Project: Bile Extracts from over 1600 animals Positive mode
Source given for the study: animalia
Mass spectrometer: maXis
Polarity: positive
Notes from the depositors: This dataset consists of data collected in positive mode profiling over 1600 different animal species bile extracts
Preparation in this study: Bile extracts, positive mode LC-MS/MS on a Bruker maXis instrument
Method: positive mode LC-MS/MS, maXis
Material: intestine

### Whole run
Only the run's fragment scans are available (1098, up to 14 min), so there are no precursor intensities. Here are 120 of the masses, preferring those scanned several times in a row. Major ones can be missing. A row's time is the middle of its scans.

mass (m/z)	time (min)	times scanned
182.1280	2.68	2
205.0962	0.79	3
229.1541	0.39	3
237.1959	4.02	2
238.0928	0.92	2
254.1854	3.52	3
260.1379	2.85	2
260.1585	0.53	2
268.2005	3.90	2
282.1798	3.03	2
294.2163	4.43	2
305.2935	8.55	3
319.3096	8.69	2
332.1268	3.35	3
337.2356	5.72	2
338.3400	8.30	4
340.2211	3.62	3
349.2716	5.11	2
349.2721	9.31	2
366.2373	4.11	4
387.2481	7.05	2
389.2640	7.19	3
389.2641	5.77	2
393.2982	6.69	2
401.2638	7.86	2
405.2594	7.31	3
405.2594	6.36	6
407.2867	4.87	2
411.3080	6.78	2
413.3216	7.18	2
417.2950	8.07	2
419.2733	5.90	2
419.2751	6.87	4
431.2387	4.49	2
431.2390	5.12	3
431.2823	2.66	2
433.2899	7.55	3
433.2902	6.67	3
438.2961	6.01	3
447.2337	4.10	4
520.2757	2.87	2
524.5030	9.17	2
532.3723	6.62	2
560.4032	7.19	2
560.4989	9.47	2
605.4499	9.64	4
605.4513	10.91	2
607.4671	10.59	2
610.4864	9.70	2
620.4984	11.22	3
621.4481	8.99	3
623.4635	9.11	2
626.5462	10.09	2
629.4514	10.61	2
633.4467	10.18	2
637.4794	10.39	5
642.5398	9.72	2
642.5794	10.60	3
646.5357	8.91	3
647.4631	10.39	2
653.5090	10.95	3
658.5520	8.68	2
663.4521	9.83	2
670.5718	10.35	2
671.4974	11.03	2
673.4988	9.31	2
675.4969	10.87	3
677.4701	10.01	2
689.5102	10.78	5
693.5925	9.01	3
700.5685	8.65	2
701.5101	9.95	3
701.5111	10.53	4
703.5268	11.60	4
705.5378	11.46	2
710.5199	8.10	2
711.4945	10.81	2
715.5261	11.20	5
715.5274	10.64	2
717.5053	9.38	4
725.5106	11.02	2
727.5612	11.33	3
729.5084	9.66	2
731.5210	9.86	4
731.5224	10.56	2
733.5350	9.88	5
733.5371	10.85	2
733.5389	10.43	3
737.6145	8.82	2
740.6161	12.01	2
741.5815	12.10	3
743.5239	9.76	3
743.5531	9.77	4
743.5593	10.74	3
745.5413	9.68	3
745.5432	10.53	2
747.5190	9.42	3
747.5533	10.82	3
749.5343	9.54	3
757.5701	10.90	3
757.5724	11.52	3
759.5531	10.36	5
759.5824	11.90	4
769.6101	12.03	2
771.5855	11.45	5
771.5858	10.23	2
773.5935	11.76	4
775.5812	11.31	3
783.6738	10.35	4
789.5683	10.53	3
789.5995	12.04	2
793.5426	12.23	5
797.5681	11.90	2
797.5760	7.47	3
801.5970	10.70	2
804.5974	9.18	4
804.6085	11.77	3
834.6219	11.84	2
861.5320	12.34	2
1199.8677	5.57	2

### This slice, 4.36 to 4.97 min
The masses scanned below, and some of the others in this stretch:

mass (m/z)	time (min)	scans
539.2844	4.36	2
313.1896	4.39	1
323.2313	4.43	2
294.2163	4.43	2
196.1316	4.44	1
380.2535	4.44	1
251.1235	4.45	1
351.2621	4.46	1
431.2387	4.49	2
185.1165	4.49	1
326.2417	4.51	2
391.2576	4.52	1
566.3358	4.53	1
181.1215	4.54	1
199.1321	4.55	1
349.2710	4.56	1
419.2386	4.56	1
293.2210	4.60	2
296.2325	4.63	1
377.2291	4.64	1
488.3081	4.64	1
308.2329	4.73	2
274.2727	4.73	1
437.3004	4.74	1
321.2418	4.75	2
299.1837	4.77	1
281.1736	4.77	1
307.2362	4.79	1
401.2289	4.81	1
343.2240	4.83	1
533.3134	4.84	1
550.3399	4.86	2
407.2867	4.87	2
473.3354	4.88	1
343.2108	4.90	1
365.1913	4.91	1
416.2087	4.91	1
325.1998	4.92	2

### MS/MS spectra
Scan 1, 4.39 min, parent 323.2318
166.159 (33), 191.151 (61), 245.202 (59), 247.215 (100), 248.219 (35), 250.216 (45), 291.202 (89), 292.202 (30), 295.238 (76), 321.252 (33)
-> Mass differences fit CO to 295.238. Low-mass fragments fit 166.159 C11H20N+.

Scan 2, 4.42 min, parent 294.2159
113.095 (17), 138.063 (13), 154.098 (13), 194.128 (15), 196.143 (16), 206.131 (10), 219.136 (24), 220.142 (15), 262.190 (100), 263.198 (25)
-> Tentative composition C16H28N3O2+.
Peak formulas, by exact mass: 262.190: C15H24N3O+ (loss of CH4O); 220.142: C12H18N3O+ (loss of C4H10O); 196.143: C10H18N3O+ (loss of C6H10O); 194.128: C10H16N3O+; 113.095: C7H13O+

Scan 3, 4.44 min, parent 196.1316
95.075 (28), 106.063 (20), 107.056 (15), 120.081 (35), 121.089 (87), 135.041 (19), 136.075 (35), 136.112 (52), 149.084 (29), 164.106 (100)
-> Tentative composition C11H18NO2+.
Peak formulas, by exact mass: 164.106: C10H14NO+ (loss of CH4O); 136.112: C9H14N+ (loss of C2H4O2); 136.075: C8H10NO+ (loss of C3H8O); 120.081: C8H10N+ (loss of C3H8O2)

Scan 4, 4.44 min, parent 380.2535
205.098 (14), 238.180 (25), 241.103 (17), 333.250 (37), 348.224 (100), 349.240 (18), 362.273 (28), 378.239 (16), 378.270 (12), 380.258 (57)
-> Ranked ion formulas (unconfirmed): C20H34N3O4+ 0.16.

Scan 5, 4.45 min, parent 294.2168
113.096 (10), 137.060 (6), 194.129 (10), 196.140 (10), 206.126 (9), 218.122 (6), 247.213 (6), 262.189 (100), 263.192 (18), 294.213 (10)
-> Tentative composition C16H28N3O2+.
Peak formulas, by exact mass: 294.213: C16H28N3O2+ precursor; 262.189: C15H24N3O+ (loss of CH4O); 206.126: C11H16N3O+ (loss of C5H12O); 137.060: C8H9O2+; 113.096: C7H13O+

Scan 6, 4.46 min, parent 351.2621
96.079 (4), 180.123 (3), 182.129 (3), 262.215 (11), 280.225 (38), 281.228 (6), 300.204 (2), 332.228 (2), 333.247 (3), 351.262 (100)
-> Ranked ion formulas (unconfirmed): C20H35N2O3+ 0.78. Top candidate: [M+H]+ of C20H34N2O3. If C20H35N2O3+: assigned ions: 280.225 C17H30NO2+, 262.215 C17H28NO+, 96.079 C6H10N+.

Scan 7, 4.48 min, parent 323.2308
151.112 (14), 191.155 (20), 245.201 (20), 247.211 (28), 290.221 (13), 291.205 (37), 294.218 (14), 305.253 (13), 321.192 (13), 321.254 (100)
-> Mass differences fit CH4O to 291.205.

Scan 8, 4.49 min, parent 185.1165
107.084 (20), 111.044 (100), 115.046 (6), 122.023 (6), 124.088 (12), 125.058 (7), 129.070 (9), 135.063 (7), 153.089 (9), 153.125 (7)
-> Likely formula C10H16O3 ([M+H]+, ion C10H17O3+).
Peak formulas, by exact mass: 111.044: C6H7O2+ (loss of C4H10O); 107.084: C8H11+ (loss of C2H6O3)

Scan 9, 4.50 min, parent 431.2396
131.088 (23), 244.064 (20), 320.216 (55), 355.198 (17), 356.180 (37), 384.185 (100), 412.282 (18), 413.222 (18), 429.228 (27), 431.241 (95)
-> Tentative composition C25H35O6+. A better scan would help confirm this.

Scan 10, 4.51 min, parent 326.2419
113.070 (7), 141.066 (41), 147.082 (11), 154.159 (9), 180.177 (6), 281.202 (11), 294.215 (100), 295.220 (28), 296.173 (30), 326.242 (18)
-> Mass differences fit CH4O to 294.215. Low-mass fragments fit 154.159 C10H20N+.

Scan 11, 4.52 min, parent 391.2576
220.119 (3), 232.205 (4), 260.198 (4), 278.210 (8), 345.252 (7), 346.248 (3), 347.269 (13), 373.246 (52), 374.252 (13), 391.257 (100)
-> Likely formula C22H34N2O4 ([M+H]+, ion C22H35N2O4+).
Peak formulas, by exact mass: 373.246: C22H33N2O3+ (loss of H2O); 347.269: C21H35N2O2+ (loss of CO2); 345.252: C21H33N2O2+ (loss of CH2O2); 278.210: C17H28NO2+; 260.198: C17H26NO+; 232.205: C16H26N+

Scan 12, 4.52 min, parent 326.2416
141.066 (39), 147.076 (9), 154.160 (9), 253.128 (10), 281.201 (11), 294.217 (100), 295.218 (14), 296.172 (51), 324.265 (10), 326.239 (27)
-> Mass differences fit CH4O to 294.217. Low-mass fragments fit 154.160 C10H20N+.

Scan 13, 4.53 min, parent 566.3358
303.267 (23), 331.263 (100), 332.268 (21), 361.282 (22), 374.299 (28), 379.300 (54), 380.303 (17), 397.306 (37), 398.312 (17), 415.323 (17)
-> No annotation.

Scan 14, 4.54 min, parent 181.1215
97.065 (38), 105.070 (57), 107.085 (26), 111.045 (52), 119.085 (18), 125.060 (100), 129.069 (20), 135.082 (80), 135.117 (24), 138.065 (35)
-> Likely formula C11H16O2 ([M+H]+, ion C11H17O2+).
Peak formulas, by exact mass: 135.117: C10H15+ (loss of CH2O2); 129.069: C10H9+; 125.060: C7H9O2+ (loss of C4H8); 119.085: C9H11+ (loss of C2H6O2); 111.045: C6H7O2+ (loss of C5H10); 107.085: C8H11+ (loss of C3H6O2); 105.070: C8H9+ (loss of C3H8O2); 97.065: C6H9O+ (loss of C5H8O)
Chance of each structure for C11H16O2 [M+H]+: Dihydroactinidiolide, CC1(C)CCCC2(C)OC(=O)C=C12, p=0.48; 4-(4-methylpent-3-enyl)-2,3-dihydropyran-6-one, CC(C)=CCCC1=CC(=O)OCC1, p=0.04; not listed, p=0.48

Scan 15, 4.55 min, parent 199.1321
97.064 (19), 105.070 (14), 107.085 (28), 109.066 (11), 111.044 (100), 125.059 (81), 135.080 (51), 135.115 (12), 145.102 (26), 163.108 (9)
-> Likely formula C11H18O3 ([M+H]+, ion C11H19O3+).
Peak formulas, by exact mass: 135.115: C10H15+ (loss of CH2O2 + H2O); 135.080: C9H11O+; 125.059: C7H9O2+ (loss of C4H10O); 111.044: C6H7O2+ (loss of C5H12O); 109.066: C7H9O+ (loss of C4H10O2); 107.085: C8H11+ (loss of C3H8O3); 105.070: C8H9+; 97.064: C6H9O+

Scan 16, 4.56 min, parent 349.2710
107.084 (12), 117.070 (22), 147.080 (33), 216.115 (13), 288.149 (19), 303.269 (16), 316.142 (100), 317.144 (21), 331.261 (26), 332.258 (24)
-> Tentative composition C22H37O3+. Much of the strong signal is not assigned to this ion.

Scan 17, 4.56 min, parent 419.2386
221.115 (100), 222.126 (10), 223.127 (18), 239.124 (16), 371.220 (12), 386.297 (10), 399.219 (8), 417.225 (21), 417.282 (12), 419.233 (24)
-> Elutes with scan 15, and the two masses fit one molecule, C11H18O3, as [M+H]+ there and [2M+Na]+ here. That would make the ion C22H36NaO6+.
Peak formulas, by exact mass: 371.220: C21H32NaO4+ (loss of CH4O2); 239.124: C11H20NaO4+

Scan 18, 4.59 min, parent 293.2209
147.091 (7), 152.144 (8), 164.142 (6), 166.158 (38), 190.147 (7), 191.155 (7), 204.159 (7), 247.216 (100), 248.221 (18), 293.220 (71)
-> Tentative composition C17H29N2O2+.
Peak formulas, by exact mass: 293.220: C17H29N2O2+ precursor; 247.216: C16H27N2+ (loss of CH2O2); 191.155: C12H19N2+; 166.158: C11H20N+; 164.142: C11H18N+; 152.144: C10H18N+; 147.091: C9H11N2+

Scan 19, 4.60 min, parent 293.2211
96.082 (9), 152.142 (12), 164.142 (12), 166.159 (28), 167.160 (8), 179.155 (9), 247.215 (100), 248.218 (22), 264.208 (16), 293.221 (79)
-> Tentative composition C17H29N2O2+.
Peak formulas, by exact mass: 293.221: C17H29N2O2+ precursor; 247.215: C16H27N2+ (loss of CH2O2); 179.155: C11H19N2+; 166.159: C11H20N+; 164.142: C11H18N+; 152.142: C10H18N+

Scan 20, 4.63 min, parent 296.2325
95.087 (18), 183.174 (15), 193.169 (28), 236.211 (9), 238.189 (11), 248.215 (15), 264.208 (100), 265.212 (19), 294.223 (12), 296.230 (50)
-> Mass differences fit CH4O to 264.208. Low-mass fragments fit 95.087 C7H11+. Ranked ion formulas (unconfirmed): C16H30N3O2+ 0.32.

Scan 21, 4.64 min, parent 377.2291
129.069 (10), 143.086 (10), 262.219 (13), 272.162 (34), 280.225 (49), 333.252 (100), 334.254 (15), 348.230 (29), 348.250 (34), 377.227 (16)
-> Low-mass fragments fit 143.086 C11H11+, 129.069 C10H9+.

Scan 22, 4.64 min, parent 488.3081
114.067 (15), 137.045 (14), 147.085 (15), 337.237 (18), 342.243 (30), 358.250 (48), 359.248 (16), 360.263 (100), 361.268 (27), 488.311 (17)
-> No annotation.

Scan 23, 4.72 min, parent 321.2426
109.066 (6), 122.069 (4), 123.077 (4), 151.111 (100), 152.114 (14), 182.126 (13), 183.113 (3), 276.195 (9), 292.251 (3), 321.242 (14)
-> Ion formula C20H33O3+; adduct and structure open. A better scan would help confirm this.
Peak formulas, by exact mass: 321.242: C20H33O3+ precursor; 151.111: C10H15O+

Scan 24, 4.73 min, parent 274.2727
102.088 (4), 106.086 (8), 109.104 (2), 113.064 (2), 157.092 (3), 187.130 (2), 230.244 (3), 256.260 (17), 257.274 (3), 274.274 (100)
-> Ion formula C16H36NO2+; adduct and structure open.
Peak formulas, by exact mass: 274.274: C16H36NO2+ precursor; 256.260: C16H34NO+ (loss of H2O); 106.086: C4H12NO2+
Chance of each structure: Palmitic acid, CCCCCCCCCCCCCCCC(=O)O as [M+NH4]+, p=0.10; Lauryldiethanolamine, CCCCCCCCCCCCN(CCO)CCO as [M+H]+, p=0.08; not listed, p=0.82

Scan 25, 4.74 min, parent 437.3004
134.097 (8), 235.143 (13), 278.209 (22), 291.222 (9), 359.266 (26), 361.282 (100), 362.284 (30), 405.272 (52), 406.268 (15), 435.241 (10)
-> Mass differences fit CH4O to 405.272. Ranked ion formulas (unconfirmed): C24H41N2O5+ 0.11.

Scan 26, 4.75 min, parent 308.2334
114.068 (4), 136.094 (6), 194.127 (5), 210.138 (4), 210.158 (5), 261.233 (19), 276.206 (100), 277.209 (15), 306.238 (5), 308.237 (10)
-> Mass differences fit CH4O to 276.206. Ranked ion formulas (unconfirmed): C17H30N3O2+ 0.09.

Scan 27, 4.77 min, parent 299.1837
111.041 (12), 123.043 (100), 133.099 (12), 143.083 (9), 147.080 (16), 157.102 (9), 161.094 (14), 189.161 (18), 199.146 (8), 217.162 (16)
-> Tentative composition C16H27O5+.
Peak formulas, by exact mass: 199.146: C15H19+; 189.161: C14H21+; 157.102: C12H13+; 147.080: C10H11O+; 123.043: C7H7O2+

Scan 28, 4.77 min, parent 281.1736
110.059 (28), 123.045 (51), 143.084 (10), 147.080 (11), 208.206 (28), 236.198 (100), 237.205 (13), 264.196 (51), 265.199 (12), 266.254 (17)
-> Tentative composition C16H25O4+. Much of the strong signal is not assigned to this ion.

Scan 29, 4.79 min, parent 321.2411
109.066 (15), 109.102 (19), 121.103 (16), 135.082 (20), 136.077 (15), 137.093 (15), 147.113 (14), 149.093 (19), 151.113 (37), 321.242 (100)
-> Ion formula C20H33O3+; adduct and structure open.

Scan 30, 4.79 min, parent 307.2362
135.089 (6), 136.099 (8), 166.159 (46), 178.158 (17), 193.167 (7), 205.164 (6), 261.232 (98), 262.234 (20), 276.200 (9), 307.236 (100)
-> Tentative composition C18H31N2O2+.
Peak formulas, by exact mass: 307.236: C18H31N2O2+ precursor; 261.232: C17H29N2+ (loss of CH2O2); 178.158: C12H20N+; 166.159: C11H20N+

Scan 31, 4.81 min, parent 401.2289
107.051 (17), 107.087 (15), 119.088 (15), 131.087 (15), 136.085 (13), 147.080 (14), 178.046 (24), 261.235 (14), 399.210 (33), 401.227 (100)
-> Tentative composition C22H34NaO5+.

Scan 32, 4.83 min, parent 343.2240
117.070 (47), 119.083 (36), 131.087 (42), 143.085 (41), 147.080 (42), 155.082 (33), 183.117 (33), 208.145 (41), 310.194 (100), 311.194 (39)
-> Ion formula C20H32NaO3+; adduct and structure open. Another ion of the same compound would help confirm this.
Peak formulas, by exact mass: 183.117: C14H15+; 147.080: C10H11O+; 143.085: C11H11+; 117.070: C9H9+

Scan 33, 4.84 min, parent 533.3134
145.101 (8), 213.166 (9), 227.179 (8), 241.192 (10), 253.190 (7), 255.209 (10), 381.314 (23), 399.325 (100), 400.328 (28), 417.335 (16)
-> Likely formula C27H48O8S ([M+H]+, ion C27H49O8S+). Class: Steroids and steroid derivatives.
Peak formulas, by exact mass: 417.335: C24H49O3S+; 399.325: C24H47O2S+; 381.314: C24H45OS+; 255.209: C19H27+; 241.192: C18H25+; 227.179: C17H23+; 213.166: C13H25S+; 145.101: C11H13+
Chance of each structure for C27H48O8S [M+H]+: 5b-Cyprinol sulfate, CC(CCCC(CO)COS(=O)(=O)O)C1CCC2C3C(O)CC4CC(O)CCC4(C)C3CC(O)C12C, p=0.25; CC(CCCC(CO)CO)C1CCC2C3C(O)CC4CC(OS(=O)(=O)O)CCC4(C)C3CC(O)C12C, p=0.09; CC(CO)C(CCC(C)C1CCC2C3C(O)CC4CC(O)CCC4(C)C3CC(O)C12C)OS(=O)(=O)O (in silico), p=0.03; not listed, p=0.63

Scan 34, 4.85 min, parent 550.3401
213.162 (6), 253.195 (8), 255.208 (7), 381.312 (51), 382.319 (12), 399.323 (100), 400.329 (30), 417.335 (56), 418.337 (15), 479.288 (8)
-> Comes out with scan 33, and together they fit one molecule, C27H48O8S, as [M+H]+ there and [M+NH4]+ here. So this ion is probably C27H52NO8S+.

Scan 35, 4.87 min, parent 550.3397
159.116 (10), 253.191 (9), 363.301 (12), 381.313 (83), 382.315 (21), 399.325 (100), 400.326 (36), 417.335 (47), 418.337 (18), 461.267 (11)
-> Appears at about the same time as scan 33, and together they fit one molecule, C27H48O8S, as [M+H]+ there and [M+NH4]+ here. The ion is then C27H52NO8S+.
Peak formulas, by exact mass: 461.267: C27H41O4S+; 417.335: C24H49O3S+; 399.325: C24H47O2S+; 159.116: C12H15+

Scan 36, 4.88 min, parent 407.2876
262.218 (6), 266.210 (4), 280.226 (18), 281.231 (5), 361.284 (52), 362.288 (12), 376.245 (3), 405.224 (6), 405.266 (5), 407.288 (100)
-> Tentative composition C26H40NaO2+. Another ion of the same compound would help confirm this.

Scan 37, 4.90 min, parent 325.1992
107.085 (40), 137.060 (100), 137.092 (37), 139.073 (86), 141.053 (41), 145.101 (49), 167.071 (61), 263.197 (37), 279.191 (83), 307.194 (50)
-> Ion formula C18H29O5+; adduct and structure open.
Peak formulas, by exact mass: 263.197: C17H27O2+ (loss of CH2O3); 167.071: C9H11O3+; 145.101: C11H13+; 141.053: C7H9O3+; 139.073: C8H11O2+; 137.060: C8H9O2+; 107.085: C8H11+

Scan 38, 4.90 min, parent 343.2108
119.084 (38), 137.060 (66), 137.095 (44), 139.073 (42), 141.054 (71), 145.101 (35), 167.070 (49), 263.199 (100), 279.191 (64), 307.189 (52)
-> Tentative composition C18H31O6+.
Peak formulas, by exact mass: 307.189: C18H27O4+ (loss of 2 H2O); 263.199: C17H27O2+ (loss of CH4O4); 167.070: C9H11O3+; 145.101: C11H13+; 141.054: C7H9O3+; 137.095: C9H13O+; 137.060: C8H9O2+; 119.084: C9H11+

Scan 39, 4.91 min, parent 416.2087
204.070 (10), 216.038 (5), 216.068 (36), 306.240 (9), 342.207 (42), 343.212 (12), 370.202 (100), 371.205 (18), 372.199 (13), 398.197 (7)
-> Mass differences fit CH2O2 to 370.202, C2H2O3 to 342.207.

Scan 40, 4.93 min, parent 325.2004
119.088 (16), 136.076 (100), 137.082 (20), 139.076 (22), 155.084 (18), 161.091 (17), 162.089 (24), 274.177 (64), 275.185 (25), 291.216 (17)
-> Ion formula C18H29O5+; adduct and structure open. A better scan would help confirm this.

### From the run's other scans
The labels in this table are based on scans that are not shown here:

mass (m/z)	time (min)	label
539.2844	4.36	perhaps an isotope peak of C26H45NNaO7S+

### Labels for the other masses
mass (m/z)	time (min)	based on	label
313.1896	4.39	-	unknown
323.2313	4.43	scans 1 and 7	unknown
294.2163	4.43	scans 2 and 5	tentatively C16H28N3O2+
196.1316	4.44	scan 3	tentatively C11H18NO2+
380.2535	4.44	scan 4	unknown
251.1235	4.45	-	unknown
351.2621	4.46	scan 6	unknown
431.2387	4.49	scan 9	tentatively C25H35O6+
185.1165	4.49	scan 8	probably C10H16O3 [M+H]+
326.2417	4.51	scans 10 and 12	unknown
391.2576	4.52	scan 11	probably C22H34N2O4 [M+H]+
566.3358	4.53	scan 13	unknown
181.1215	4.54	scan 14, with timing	probably [M+H-H2O]+ of the molecule that gives 199.1321 (C11H18O3)
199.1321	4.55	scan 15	probably C11H18O3 [M+H]+
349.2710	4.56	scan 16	tentatively C22H37O3+ (the spectrum may be mixed)
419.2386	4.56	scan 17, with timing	probably [2M+Na]+ of the molecule that gives 199.1321 (C11H18O3)
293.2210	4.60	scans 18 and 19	tentatively C17H29N2O2+
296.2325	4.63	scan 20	unknown
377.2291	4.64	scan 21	unknown
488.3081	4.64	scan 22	unknown
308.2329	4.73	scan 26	unknown
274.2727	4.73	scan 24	C16H36NO2+
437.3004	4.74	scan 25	unknown
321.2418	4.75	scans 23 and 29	probably C20H33O3+
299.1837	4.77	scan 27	tentatively C16H27O5+
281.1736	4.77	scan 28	tentatively C16H25O4+ (the spectrum may be mixed)
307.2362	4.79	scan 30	tentatively C18H31N2O2+
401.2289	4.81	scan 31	tentatively C22H34NaO5+
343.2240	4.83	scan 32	probably C20H32NaO3+
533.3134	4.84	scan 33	probably C27H48O8S [M+H]+
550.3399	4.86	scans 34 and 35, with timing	probably [M+NH4]+ of the molecule that gives 533.3134 (C27H48O8S)
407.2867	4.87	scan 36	tentatively C26H40NaO2+
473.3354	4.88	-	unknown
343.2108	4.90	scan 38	tentatively C18H31O6+
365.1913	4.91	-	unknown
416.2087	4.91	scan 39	unknown
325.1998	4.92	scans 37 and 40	C18H29O5+

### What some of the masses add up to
- At 4.55 min, 3 masses probably come from one molecule, C11H18O3: 199.1321 [M+H]+, 181.1215 [M+H-H2O]+ and 419.2386 [2M+Na]+.
- At 4.84 min, 2 masses probably come from one molecule, C27H48O8S: 533.3134 [M+H]+ and 550.3399 [M+NH4]+.